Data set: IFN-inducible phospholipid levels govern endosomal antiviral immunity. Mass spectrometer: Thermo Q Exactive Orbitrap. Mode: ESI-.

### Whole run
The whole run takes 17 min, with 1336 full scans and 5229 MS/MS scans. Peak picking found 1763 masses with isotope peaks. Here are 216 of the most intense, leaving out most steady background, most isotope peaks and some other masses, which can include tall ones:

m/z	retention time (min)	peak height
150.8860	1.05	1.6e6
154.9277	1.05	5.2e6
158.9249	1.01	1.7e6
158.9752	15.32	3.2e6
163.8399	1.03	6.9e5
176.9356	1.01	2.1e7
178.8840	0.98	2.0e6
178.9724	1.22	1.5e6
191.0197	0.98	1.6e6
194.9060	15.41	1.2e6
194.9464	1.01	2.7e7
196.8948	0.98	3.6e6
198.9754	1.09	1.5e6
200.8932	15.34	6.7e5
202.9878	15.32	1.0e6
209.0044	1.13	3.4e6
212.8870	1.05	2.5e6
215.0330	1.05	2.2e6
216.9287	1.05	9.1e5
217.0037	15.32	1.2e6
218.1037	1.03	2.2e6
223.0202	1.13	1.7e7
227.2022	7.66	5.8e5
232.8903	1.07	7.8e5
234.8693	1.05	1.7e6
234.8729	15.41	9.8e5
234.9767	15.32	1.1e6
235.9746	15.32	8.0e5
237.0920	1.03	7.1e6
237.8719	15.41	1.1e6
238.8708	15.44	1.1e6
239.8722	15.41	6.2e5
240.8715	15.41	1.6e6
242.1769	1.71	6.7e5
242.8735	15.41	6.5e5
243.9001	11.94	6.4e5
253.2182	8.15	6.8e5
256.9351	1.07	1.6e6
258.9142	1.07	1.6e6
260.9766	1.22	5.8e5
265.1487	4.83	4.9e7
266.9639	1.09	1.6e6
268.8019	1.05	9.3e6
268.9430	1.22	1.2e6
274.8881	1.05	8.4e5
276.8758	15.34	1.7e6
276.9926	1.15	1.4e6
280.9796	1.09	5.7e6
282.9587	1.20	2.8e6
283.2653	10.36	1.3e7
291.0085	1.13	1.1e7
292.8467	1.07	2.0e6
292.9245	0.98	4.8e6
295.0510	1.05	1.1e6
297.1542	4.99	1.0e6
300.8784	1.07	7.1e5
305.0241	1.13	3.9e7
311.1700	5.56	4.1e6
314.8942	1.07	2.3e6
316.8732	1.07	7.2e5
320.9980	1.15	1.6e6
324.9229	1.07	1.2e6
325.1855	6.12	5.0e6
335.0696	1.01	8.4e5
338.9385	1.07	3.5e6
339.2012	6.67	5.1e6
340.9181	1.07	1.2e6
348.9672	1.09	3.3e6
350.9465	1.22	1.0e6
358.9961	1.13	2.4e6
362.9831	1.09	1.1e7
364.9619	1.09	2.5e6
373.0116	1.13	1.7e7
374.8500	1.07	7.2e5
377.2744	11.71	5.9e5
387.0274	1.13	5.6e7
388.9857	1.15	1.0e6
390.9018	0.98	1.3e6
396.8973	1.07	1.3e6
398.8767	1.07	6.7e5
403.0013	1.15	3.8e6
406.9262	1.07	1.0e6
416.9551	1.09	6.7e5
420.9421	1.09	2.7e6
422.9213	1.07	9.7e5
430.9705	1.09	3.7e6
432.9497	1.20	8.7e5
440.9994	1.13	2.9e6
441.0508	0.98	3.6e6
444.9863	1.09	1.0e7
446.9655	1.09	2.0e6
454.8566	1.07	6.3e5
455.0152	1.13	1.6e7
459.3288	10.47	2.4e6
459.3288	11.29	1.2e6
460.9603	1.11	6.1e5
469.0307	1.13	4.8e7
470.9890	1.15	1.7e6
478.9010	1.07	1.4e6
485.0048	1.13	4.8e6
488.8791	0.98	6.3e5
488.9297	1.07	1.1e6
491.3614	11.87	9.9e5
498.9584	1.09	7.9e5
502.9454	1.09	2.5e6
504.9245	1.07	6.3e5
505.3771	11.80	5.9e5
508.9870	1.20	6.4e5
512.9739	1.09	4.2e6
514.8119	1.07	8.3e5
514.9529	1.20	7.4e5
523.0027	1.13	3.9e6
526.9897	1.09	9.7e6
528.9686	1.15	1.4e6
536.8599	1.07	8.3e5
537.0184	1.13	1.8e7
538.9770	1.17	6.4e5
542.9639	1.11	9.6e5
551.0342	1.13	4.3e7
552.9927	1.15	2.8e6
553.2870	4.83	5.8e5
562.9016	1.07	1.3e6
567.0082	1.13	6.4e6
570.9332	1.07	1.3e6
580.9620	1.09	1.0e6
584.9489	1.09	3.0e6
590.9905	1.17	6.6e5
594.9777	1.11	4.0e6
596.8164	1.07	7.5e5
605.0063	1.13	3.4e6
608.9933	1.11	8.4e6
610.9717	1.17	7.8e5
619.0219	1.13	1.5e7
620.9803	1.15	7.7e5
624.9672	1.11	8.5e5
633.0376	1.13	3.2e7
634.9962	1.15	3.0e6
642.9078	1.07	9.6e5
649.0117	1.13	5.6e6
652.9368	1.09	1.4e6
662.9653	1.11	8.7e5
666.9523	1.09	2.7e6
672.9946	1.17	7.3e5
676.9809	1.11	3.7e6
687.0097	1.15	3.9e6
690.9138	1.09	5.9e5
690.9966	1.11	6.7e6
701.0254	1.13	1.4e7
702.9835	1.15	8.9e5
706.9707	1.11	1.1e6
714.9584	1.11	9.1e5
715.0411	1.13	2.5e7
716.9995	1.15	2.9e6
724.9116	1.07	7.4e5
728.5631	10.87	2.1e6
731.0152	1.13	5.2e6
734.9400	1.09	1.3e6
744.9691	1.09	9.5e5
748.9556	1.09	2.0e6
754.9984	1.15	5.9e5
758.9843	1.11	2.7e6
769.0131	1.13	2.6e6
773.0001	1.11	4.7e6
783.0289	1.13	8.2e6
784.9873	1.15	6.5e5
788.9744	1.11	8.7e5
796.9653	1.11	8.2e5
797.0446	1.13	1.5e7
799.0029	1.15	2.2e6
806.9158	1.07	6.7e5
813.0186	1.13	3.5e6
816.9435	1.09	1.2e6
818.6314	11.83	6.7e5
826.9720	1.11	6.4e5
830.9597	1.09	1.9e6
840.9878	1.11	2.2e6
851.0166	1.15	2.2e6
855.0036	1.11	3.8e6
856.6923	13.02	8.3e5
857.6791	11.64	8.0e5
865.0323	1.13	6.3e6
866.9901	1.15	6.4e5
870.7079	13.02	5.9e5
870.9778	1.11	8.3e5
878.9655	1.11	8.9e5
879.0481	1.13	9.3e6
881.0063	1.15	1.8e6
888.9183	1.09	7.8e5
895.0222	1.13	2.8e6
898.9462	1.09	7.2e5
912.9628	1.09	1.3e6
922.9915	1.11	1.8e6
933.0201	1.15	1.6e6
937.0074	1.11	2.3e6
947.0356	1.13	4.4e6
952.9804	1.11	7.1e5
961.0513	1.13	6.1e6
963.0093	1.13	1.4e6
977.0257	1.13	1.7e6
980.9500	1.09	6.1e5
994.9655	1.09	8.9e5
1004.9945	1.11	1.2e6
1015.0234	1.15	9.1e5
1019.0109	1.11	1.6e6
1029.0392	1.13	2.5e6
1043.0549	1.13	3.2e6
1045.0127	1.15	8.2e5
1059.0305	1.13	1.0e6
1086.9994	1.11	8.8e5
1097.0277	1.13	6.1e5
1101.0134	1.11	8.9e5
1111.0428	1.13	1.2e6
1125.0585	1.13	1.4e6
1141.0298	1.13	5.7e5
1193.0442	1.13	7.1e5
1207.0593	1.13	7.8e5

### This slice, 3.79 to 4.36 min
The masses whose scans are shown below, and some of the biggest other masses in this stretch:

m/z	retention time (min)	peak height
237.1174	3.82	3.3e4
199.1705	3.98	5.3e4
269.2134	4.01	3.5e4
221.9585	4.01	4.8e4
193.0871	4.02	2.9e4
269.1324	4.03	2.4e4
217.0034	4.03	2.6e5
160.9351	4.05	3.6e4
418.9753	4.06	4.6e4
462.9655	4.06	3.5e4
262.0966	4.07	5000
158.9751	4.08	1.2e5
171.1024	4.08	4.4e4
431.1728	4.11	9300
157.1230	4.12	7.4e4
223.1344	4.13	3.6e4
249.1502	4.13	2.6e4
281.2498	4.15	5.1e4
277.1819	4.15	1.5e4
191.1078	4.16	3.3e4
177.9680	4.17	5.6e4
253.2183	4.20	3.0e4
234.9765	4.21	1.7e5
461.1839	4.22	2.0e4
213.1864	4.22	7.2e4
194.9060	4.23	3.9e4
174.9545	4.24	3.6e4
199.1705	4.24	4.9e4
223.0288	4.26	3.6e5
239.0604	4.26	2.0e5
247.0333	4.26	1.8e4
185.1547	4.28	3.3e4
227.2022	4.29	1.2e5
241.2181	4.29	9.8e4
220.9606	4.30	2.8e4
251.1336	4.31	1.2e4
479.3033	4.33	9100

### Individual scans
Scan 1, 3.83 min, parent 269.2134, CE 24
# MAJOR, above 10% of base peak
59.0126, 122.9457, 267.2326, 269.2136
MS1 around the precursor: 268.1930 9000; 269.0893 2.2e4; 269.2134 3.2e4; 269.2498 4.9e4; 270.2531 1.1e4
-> Ion formula probably C16H29O3-. A better scan would help confirm this. Estimated probability 0.69. The spectrum may be mixed.
Peaks:
- 269.2136 C16H29O3- (precursor)
- 59.0126 C2H3O2-

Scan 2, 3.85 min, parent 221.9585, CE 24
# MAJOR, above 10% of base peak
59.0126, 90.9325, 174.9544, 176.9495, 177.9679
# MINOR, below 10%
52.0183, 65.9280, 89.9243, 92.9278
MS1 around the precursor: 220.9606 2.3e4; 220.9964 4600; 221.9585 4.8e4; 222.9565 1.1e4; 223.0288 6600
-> Likely inorganic or metal-containing ion. Estimated probability 0.80.

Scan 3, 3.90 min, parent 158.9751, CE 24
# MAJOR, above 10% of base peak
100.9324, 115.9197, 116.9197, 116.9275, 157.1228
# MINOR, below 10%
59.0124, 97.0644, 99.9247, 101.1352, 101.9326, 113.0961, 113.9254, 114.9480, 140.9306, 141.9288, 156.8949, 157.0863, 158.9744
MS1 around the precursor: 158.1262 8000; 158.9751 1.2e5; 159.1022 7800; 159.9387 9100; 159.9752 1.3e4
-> Likely inorganic or metal-containing ion. Estimated probability 0.80.

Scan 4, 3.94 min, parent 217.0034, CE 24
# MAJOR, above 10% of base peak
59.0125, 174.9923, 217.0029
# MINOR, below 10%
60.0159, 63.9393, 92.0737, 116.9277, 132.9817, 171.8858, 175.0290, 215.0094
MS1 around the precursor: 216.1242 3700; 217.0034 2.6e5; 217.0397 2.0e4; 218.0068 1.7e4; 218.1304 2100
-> Losses from the precursor: C2H2O to 174.9923. Ranked ion formulas (unconfirmed): C5H5N4O4S- 0.54; C4H11O6P2- 0.42. If right, neutral C5H6N4O4S, [M-H]-.

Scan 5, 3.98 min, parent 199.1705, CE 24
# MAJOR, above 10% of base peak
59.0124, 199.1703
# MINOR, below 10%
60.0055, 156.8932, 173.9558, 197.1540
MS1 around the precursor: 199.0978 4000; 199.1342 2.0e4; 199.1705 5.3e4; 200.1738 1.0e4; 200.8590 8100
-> Ion formula probably C12H23O2-.

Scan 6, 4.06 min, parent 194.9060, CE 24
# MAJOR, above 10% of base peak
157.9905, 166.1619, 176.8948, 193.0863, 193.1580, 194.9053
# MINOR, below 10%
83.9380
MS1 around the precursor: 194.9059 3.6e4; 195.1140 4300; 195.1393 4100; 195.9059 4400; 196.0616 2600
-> Losses from the precursor: H2O to 176.8948.

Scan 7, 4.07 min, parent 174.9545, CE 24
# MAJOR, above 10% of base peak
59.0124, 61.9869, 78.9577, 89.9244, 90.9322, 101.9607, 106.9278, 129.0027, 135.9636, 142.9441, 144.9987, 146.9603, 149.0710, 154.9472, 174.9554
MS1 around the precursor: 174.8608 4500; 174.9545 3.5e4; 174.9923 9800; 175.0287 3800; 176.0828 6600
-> Likely inorganic or metal-containing ion. Estimated probability 0.80.

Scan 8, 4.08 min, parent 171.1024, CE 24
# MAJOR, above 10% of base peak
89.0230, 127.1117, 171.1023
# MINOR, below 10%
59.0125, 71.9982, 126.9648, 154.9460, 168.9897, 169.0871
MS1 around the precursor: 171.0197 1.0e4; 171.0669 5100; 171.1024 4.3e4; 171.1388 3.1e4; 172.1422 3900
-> Ion formula probably C9H15O3-. A better scan would help confirm this. The spectrum may be mixed.

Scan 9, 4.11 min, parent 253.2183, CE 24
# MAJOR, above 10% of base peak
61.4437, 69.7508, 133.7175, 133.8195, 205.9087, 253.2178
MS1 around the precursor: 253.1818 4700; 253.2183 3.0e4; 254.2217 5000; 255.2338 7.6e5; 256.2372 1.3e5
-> Ion formula probably C16H29O2-. A better scan would help confirm this.

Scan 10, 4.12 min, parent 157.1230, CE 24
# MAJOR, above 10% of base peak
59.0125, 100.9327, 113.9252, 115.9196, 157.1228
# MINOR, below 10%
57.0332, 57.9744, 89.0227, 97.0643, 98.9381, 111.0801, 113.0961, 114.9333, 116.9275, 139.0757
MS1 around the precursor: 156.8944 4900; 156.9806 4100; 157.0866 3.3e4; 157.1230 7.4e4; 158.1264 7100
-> Ion formula probably C9H17O2-.

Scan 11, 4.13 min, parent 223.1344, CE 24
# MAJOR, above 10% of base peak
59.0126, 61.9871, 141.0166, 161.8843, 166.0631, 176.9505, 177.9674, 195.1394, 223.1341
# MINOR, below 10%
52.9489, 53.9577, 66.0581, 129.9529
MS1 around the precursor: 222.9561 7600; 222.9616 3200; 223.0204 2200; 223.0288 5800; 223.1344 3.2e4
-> Losses from the precursor: CO to 195.1394.

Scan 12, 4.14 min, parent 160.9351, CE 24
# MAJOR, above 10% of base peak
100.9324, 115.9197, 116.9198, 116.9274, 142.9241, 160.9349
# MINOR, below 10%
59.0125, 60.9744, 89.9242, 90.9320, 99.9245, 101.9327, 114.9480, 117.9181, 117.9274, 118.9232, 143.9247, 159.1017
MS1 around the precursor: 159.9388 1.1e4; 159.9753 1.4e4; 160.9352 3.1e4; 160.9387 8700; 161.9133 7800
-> Likely inorganic or metal-containing ion. Estimated probability 0.80.

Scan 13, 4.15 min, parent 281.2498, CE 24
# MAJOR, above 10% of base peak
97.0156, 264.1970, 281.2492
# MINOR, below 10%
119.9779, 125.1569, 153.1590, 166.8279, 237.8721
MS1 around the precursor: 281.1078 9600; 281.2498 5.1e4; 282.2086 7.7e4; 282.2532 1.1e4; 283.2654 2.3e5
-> Ion formula probably C18H33O2-. A better scan would help confirm this.

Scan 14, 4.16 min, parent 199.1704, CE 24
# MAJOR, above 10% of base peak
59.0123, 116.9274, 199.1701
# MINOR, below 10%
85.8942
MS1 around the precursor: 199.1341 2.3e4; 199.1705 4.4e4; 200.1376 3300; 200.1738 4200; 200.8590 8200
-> Ion formula probably C12H23O2-.

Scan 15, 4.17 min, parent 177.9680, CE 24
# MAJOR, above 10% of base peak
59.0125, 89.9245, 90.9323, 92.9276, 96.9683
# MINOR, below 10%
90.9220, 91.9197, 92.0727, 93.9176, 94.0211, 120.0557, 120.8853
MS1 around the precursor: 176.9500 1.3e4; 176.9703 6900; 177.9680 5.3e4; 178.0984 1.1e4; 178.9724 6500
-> Likely inorganic or metal-containing ion. Estimated probability 0.80.

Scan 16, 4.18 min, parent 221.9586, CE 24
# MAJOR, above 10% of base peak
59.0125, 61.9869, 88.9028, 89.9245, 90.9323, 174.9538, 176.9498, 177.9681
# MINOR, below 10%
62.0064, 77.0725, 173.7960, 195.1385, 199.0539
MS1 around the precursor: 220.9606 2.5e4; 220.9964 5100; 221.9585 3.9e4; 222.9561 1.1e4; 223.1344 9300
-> Likely inorganic or metal-containing ion. Estimated probability 0.80.

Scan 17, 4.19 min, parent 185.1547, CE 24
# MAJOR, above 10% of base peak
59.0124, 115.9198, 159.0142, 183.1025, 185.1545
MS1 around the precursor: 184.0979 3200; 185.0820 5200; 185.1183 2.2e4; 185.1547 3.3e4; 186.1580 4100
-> Ion formula probably C11H21O2-. The spectrum may be mixed.

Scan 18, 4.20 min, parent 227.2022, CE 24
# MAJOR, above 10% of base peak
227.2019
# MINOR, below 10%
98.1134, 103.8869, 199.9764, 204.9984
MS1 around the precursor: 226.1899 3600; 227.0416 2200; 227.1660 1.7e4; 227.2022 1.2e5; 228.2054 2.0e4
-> Ion formula C14H27O2-; adduct and structure open. A better scan would help confirm this.

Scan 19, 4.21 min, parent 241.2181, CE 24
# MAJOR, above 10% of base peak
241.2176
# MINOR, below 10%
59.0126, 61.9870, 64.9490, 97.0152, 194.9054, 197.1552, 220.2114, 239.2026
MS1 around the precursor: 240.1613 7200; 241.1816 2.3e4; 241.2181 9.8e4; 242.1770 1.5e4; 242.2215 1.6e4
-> Ion formula probably C15H29O2-. A better scan would help confirm this.

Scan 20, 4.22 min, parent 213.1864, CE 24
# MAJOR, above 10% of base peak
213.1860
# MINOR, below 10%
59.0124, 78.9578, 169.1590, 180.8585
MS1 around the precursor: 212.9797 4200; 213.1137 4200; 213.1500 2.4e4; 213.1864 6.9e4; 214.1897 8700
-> Ion formula probably C13H25O2-. A better scan would help confirm this.

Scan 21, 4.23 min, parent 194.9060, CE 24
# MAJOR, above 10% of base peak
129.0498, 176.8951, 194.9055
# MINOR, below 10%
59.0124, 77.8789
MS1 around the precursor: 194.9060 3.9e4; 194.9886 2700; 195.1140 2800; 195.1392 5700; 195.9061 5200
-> Likely inorganic or metal-containing ion. Estimated probability 0.65.

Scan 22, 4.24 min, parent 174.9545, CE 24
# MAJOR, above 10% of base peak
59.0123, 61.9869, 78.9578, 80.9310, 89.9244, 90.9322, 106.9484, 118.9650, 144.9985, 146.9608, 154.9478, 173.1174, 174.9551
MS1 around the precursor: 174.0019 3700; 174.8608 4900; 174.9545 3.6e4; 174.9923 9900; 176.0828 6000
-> Likely inorganic or metal-containing ion. Estimated probability 0.80.

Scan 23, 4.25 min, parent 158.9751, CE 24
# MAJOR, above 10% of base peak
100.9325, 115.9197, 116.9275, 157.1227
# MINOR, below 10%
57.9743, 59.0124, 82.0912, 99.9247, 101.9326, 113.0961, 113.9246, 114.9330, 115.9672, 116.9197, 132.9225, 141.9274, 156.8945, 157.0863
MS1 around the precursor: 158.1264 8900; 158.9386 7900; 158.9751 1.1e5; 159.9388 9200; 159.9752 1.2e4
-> Likely inorganic or metal-containing ion. Estimated probability 0.80.

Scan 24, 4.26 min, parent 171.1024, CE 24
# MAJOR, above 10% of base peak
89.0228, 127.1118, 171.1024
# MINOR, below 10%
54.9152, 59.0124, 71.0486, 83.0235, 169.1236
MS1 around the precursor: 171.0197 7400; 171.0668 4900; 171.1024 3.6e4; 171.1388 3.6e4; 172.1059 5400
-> Ion formula probably C9H15O3-. A better scan would help confirm this. The spectrum may be mixed.

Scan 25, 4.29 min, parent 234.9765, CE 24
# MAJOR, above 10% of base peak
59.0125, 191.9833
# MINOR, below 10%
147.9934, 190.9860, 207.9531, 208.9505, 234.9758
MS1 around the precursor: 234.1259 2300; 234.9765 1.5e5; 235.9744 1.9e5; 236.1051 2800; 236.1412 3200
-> Ranked ion formulas (unconfirmed): C6H4ClN2O6- 0.49; C4H9ClO7P- 0.10.

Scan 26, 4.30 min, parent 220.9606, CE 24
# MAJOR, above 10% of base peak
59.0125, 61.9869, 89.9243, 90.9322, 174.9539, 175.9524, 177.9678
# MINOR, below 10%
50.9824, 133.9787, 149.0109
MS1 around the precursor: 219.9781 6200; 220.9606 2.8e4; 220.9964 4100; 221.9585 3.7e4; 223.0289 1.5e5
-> Likely inorganic or metal-containing ion. Estimated probability 0.80.

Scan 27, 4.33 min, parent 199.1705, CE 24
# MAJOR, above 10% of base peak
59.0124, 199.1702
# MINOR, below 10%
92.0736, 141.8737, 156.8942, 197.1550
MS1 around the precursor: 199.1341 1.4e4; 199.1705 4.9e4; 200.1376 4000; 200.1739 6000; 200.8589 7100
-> Likely formula C12H24O2 ([M-H]-, ion C12H23O2-).

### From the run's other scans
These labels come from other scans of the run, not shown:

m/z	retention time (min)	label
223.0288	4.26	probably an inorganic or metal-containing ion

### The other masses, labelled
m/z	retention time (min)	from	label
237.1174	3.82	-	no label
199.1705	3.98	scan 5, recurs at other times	tentatively C12H23O2- (perhaps background, or a peak's tail)
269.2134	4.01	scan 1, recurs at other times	tentatively C16H29O3- (the spectrum may be mixed) (perhaps background, or a peak's tail)
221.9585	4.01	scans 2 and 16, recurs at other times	probably an inorganic or metal-containing ion (perhaps background, or a peak's tail)
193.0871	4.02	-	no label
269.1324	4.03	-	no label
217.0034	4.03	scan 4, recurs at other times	no label (perhaps background, or a peak's tail)
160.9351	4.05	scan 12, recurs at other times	probably an inorganic or metal-containing ion (perhaps background, or a peak's tail)
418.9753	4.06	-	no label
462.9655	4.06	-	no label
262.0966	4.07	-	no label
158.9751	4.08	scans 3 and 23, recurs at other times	probably an inorganic or metal-containing ion (perhaps background, or a peak's tail)
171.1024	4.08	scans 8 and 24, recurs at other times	tentatively C9H15O3- (the spectrum may be mixed) (perhaps background, or a peak's tail)
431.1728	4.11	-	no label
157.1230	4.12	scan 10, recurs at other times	tentatively C9H17O2- (perhaps background, or a peak's tail)
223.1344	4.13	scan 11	no label
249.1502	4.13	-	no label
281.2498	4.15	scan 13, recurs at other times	tentatively C18H33O2- (perhaps background, or a peak's tail)
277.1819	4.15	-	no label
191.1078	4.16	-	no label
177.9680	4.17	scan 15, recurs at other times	probably an inorganic or metal-containing ion (perhaps background, or a peak's tail)
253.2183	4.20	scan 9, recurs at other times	tentatively C16H29O2- (perhaps background, or a peak's tail)
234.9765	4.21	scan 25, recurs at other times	no label (perhaps background, or a peak's tail)
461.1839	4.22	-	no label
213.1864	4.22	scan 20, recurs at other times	tentatively C13H25O2- (perhaps background, or a peak's tail)
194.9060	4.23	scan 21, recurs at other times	probably an inorganic or metal-containing ion (perhaps background, or a peak's tail)
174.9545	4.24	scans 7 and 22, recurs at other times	probably an inorganic or metal-containing ion (perhaps background, or a peak's tail)
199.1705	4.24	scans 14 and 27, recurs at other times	probably C12H24O2 [M-H]- (perhaps background, or a peak's tail)
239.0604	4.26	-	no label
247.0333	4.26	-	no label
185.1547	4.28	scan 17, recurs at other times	tentatively C11H21O2- (the spectrum may be mixed) (perhaps background, or a peak's tail)
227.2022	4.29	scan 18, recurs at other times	probably C14H27O2- (perhaps background, or a peak's tail)
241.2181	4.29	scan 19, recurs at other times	tentatively C15H29O2- (perhaps background, or a peak's tail)
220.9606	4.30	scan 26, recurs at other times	probably an inorganic or metal-containing ion (perhaps background, or a peak's tail)
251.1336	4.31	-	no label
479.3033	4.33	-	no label